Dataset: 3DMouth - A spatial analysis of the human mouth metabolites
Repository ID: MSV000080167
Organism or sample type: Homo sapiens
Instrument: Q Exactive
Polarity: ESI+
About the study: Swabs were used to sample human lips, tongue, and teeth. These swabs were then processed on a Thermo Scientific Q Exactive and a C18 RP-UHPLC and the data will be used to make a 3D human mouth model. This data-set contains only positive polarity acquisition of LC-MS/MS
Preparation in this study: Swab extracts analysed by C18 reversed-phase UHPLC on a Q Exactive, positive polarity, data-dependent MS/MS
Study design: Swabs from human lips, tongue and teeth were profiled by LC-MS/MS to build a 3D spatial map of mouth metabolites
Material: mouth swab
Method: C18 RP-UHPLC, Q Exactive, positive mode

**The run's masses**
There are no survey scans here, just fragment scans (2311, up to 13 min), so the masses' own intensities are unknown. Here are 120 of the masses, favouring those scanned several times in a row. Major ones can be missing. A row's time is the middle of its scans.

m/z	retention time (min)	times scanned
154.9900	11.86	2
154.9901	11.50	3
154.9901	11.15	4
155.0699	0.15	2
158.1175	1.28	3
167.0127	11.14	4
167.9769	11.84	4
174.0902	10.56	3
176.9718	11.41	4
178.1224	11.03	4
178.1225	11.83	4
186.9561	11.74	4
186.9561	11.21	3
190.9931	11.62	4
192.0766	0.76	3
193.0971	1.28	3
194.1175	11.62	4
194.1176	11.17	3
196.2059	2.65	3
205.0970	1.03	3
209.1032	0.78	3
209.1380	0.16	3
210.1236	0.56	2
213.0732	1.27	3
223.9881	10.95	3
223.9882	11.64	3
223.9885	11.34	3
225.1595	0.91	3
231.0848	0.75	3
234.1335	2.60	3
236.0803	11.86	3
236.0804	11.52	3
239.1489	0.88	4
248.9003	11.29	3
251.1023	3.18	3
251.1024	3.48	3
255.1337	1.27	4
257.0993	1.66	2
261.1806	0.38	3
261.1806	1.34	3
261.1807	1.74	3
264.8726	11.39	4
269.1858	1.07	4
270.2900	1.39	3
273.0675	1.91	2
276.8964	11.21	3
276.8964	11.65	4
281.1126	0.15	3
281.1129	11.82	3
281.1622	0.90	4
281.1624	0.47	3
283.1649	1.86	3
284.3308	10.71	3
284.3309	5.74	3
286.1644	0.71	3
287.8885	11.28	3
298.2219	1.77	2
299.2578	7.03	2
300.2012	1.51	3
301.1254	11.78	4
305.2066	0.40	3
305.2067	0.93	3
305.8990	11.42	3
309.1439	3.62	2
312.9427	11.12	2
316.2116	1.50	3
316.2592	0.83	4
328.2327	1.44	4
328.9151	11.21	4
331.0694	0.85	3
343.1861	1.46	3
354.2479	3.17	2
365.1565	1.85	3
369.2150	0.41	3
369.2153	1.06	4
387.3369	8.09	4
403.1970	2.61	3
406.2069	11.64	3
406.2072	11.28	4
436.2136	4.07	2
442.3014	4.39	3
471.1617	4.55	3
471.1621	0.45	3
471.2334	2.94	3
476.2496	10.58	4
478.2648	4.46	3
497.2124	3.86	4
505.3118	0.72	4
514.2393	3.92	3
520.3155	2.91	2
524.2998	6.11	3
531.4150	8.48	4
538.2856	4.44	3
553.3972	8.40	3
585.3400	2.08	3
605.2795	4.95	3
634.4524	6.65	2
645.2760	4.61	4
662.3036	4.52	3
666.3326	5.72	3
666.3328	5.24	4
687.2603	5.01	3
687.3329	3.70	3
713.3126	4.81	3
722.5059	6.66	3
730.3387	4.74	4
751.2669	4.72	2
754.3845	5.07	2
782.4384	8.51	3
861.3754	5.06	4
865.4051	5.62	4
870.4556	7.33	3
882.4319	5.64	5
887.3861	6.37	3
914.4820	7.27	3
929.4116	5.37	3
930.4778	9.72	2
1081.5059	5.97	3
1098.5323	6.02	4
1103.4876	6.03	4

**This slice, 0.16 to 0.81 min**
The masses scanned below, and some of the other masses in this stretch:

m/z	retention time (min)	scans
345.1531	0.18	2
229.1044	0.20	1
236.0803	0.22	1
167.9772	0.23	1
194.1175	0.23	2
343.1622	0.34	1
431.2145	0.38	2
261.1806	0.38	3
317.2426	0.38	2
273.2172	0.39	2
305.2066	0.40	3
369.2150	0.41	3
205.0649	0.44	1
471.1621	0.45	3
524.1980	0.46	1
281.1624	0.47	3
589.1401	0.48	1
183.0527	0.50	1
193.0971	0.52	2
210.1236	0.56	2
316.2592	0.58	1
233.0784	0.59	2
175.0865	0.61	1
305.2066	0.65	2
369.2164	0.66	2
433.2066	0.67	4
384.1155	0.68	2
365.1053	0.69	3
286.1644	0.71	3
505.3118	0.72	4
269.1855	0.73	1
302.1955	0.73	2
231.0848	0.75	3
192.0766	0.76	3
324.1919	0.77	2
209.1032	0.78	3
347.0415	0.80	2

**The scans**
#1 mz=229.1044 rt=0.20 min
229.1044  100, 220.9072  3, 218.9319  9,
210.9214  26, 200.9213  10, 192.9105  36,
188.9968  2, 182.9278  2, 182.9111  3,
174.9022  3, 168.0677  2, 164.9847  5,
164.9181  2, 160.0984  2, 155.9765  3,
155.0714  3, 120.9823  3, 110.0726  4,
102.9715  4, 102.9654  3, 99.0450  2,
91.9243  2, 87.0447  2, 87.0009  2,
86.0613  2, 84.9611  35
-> Fragments with one fitting formula: 87.0447 C4H7O2+. Formula: undetermined. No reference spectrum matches.

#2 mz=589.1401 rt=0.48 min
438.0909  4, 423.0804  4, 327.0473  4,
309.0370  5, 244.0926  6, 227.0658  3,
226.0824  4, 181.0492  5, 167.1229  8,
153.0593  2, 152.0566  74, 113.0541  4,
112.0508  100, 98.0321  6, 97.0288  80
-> [M+H]+ of C19H25N8O12P; a weak lead is Nc1ccn(C2OC(COP(=O)(O)OC3C(CO)OC(n4cnc5c(=O)[nH]c(N)nc54)C3O)C(O)C2O)c(=O)n1 or something close to it. Confidence 0.52.
Annotated peaks:
m/z 112.0508 C4H6N3O+
m/z 97.0288 C5H5O2+
Chance of each structure for C19H25N8O12P [M+H]+:
Nc1ccn(C2OC(COP(=O)(O)OC3C(CO)OC(n4cnc5c(=O)[nH]c(N)nc54)C3O)C(O)C2O)c(=O)n1 0.16
Nc1ccn(C2OC(CO)C(OP(=O)(O)OCC3OC(n4cnc5c(=O)[nH]c(N)nc54)C(O)C3O)C2O)c(=O)n1 0.06
N=c1ccn(C2OC(CO)C(O)C2OP(=O)(O)OCC2OC(n3cnc4c(O)nc(=N)[nH]c43)C(O)C2O)c(O)n1 0.03
not listed 0.75

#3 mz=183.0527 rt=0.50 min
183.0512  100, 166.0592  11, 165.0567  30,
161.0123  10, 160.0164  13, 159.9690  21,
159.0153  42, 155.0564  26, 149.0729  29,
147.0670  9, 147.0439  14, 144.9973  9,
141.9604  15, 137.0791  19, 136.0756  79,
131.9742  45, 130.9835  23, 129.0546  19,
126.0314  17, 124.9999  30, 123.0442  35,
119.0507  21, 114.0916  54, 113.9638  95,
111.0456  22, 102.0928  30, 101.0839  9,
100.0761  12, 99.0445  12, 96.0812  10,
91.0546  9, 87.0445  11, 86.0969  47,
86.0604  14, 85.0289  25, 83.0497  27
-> Tentative composition C6H7N4O3+. This spectrum alone may not be enough to confirm it. Much of the strong signal is not assigned to this ion.

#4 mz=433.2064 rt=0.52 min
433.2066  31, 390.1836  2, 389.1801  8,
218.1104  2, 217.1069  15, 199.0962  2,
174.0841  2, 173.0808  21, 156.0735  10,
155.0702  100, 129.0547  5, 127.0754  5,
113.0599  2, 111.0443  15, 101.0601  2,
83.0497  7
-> Tentatively 1,4,7,14,17,20-hexaoxacyclohexacosane-8,13,21,26-tetrone, O=C1CCCCC(=O)OCCOCCOC(=O)CCCCC(=O)OCCOCCO1 (C20H32O10, [M+H]+). Confidence 0.67.
Annotated peaks:
m/z 433.2066 precursor
m/z 389.1801 C18H29O9+ (C2H4O lost)
m/z 217.1069 C10H17O5+
m/z 173.0808 C8H13O4+
m/z 129.0547 C6H9O3+
m/z 127.0754 C7H11O2+
m/z 111.0443 C6H7O2+
m/z 83.0497 C5H7O+
Chance of each structure for C20H32O10 [M+H]+:
1,4,7,14,17,20-hexaoxacyclohexacosane-8,13,21,26-tetrone, O=C1CCCCC(=O)OCCOCCOC(=O)CCCCC(=O)OCCOCCO1 0.67
not listed 0.33

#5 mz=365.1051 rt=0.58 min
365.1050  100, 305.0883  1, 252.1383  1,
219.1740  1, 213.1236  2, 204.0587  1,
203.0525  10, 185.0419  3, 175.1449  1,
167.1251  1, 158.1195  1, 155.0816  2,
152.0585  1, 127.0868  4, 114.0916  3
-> Likely formula C12H22O11 ([M+Na]+, ion C12H22NaO11+). Confidence 0.86.
Annotated peaks:
m/z 365.1050 precursor
m/z 305.0883 C12H17O9+
m/z 203.0525 C6H12NaO6+
m/z 185.0419 C6H10NaO5+

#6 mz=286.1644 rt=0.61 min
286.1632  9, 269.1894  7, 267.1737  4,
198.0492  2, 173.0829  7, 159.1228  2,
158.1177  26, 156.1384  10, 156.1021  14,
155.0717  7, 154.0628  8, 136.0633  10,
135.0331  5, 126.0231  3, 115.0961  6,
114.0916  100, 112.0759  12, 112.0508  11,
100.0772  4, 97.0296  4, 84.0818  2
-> Candidate ion formulas, none certain: C14H24NO5+, score 0.64. Under C14H24NO5+: fragment formulas: 158.1177 C8H16NO2+, 156.1384 C9H18NO+, 156.1021 C8H14NO2+, 114.0916 C6H12NO+, 112.0759 C6H10NO+. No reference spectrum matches.

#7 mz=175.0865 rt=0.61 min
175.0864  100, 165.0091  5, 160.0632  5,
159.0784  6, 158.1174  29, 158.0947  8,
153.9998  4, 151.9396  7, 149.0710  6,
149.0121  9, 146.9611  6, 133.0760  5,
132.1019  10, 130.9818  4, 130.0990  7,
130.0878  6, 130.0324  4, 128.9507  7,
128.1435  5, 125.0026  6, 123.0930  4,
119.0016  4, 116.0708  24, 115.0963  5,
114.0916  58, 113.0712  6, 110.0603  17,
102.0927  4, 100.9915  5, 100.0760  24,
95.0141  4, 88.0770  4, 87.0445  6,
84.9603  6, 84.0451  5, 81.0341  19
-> Ion formula C10H11N2O+; adduct and structure open. May be an in-source fragment.

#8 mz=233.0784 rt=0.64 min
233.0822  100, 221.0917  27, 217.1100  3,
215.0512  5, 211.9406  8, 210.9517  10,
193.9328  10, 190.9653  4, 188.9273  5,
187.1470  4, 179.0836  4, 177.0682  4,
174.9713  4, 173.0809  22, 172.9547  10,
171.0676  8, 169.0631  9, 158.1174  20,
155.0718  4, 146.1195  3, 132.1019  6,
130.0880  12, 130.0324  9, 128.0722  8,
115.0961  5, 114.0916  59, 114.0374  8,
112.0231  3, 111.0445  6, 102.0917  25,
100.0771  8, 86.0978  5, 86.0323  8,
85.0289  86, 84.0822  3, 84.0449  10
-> Neutral losses: CH2O2 + H2O to 169.0631. Fragments with one fitting formula: 85.0289 C4H5O2+, 84.0449 C4H6NO+. Formula: undetermined. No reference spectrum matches.

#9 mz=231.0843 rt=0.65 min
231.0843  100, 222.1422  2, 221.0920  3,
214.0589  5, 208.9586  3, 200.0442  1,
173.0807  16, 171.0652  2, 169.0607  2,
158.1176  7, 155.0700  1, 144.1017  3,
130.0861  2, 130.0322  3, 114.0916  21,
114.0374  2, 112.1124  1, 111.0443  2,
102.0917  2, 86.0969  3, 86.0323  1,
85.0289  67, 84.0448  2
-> Likely formula C9H12N4O2 ([M+Na]+, ion C9H12N4NaO2+). This scan alone may not settle the call. Confidence 0.76.
Annotated peaks:
m/z 231.0843 precursor
m/z 214.0589 C9H9N3NaO2+ (NH3 lost)
m/z 173.0807 C7H10N4Na+ (C2H2O2 lost)
m/z 114.0916 C6H12NO+
m/z 85.0289 C4H5O2+

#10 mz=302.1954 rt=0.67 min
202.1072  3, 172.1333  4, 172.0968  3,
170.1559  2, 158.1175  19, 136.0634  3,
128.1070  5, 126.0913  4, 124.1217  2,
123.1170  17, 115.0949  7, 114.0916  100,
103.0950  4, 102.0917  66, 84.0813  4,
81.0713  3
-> Likely formula C15H27NO5 ([M+H]+, ion C15H28NO5+). This scan alone may not settle the call. Confidence 0.77.
Annotated peaks:
m/z 158.1175 C8H16NO2+
m/z 128.1070 C7H14NO+
m/z 123.1170 C9H15+
m/z 114.0916 C6H12NO+
m/z 102.0917 C5H12NO+
Chance of each structure for C15H27NO5 [M+H]+:
CC1(C)CC(O)CC(C)(C)N1CCOC(=O)CCC(=O)O 0.42
not listed 0.58

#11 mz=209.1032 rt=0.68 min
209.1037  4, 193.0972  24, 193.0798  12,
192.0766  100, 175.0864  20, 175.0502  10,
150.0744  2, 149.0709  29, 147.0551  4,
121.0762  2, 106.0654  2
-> Elutes with scan 9, and the two masses fit one molecule, C9H12N4O2, as [M+Na]+ there and [M+H]+ here. The ion is then C9H13N4O2+.
Annotated peaks:
m/z 209.1037 precursor
m/z 192.0766 C9H10N3O2+ (NH3 lost)
m/z 149.0709 C8H9N2O+ (CH4N2O lost)
Chance of each structure for C9H12N4O2 [M+H]+:
[3-(carbamoylamino)-4-methylphenyl]urea, Cc1ccc(NC(N)=O)cc1NC(N)=O 0.41
[3-(carbamoylamino)-2-methylphenyl]urea, Cc1c(NC(N)=O)cccc1NC(N)=O 0.03
not listed 0.56

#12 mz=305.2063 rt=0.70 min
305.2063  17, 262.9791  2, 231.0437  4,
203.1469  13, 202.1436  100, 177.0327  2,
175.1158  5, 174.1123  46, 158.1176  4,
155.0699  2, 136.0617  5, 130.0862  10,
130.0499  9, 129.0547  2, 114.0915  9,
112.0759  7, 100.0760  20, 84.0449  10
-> Fragments with one fitting formula: 130.0499 C5H8NO3+, 84.0449 C4H6NO+. Candidate ion formulas, none certain: C14H29N2O5+, score 0.33. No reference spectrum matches.

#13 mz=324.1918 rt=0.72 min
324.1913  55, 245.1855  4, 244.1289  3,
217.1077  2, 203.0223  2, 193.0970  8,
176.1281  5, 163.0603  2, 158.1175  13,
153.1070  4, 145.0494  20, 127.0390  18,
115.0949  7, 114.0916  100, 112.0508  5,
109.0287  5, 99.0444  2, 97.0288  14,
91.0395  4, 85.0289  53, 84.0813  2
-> Fragments with one fitting formula: 85.0289 C4H5O2+. Candidate ion formulas, none certain: C16H26N3O4+, score 0.46. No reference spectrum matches.

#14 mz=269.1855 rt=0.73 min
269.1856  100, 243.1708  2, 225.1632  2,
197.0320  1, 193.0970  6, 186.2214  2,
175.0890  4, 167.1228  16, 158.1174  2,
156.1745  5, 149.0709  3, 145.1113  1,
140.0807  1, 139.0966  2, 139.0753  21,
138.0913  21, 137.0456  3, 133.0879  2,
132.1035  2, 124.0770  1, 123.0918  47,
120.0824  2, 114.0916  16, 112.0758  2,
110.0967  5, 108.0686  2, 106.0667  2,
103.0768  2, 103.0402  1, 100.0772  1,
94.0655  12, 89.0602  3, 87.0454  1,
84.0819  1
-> Tentative composition C14H25N2O3+. Confidence 0.82.
Annotated peaks:
m/z 269.1856 precursor
m/z 243.1708 C12H23N2O3+ (C2H2 lost)
m/z 158.1174 C8H16NO2+
m/z 156.1745 C10H22N+
m/z 139.0753 C8H11O2+
m/z 138.0913 C8H12NO+
m/z 123.0918 C7H11N2+
m/z 114.0916 C6H12NO+
m/z 112.0758 C6H10NO+
m/z 110.0967 C7H12N+
m/z 94.0655 C6H8N+

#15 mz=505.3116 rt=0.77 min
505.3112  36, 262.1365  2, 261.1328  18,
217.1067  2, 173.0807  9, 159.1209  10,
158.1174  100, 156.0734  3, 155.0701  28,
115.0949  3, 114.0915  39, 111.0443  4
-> Tentative composition C24H45N2O9+. Confidence 0.50.
Annotated peaks:
m/z 505.3112 precursor
m/z 261.1328 C12H21O6+
m/z 173.0807 C8H13O4+
m/z 158.1174 C8H16NO2+
m/z 114.0915 C6H12NO+

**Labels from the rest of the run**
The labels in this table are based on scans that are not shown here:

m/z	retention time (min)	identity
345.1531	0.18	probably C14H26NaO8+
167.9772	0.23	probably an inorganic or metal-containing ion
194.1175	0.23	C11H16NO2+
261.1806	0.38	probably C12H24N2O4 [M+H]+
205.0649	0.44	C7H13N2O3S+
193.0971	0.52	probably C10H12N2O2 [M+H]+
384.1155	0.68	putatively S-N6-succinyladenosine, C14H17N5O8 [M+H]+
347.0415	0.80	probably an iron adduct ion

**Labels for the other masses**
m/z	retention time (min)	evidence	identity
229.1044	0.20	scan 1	no label
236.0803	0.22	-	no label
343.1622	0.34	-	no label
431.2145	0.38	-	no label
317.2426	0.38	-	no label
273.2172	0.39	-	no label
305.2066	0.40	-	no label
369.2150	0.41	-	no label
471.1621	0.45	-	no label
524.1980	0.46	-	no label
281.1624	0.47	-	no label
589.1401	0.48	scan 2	tentatively Nc1ccn(C2OC(COP(=O)(O)OC3C(CO)OC(n4cnc5c(=O)[nH]c(N)nc54)C3O)C(O)C2O)c(=O)n1 or an isomer, C19H25N8O12P [M+H]+
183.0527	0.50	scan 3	tentatively C6H7N4O3+ (the spectrum may be mixed)
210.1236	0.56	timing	probably [M+NH4]+ of the molecule that gives 193.0971 (C10H12N2O2)
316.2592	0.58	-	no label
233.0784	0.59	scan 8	no label
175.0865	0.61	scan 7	probably C10H11N2O+
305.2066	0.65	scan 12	no label
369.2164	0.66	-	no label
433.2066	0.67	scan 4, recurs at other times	tentatively 1,4,7,14,17,20-hexaoxacyclohexacosane-8,13,21,26-tetrone, C20H32O10 [M+H]+, usually a lab contaminant (perhaps background, or a peak's tail)
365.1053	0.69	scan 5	probably C12H22O11 [M+Na]+
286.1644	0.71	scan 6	no label
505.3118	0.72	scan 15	tentatively C24H45N2O9+
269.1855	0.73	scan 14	tentatively C14H25N2O3+
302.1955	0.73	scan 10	probably C15H27NO5 [M+H]+
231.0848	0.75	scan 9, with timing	probably [M+Na]+ of the molecule that gives 209.1032 (C9H12N4O2)
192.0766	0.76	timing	probably [M+H-NH3]+ of the molecule that gives 209.1032 (C9H12N4O2)
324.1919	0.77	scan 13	no label
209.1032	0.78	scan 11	probably C9H12N4O2 [M+H]+

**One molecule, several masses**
- At 0.52 min, 2 masses probably come from one molecule, C10H12N2O2: 193.0971 [M+H]+ and 210.1236 [M+NH4]+.
- At 0.78 min, 3 masses probably come from one molecule, C9H12N4O2: 209.1032 [M+H]+, 231.0848 [M+Na]+ and 192.0766 [M+H-NH3]+.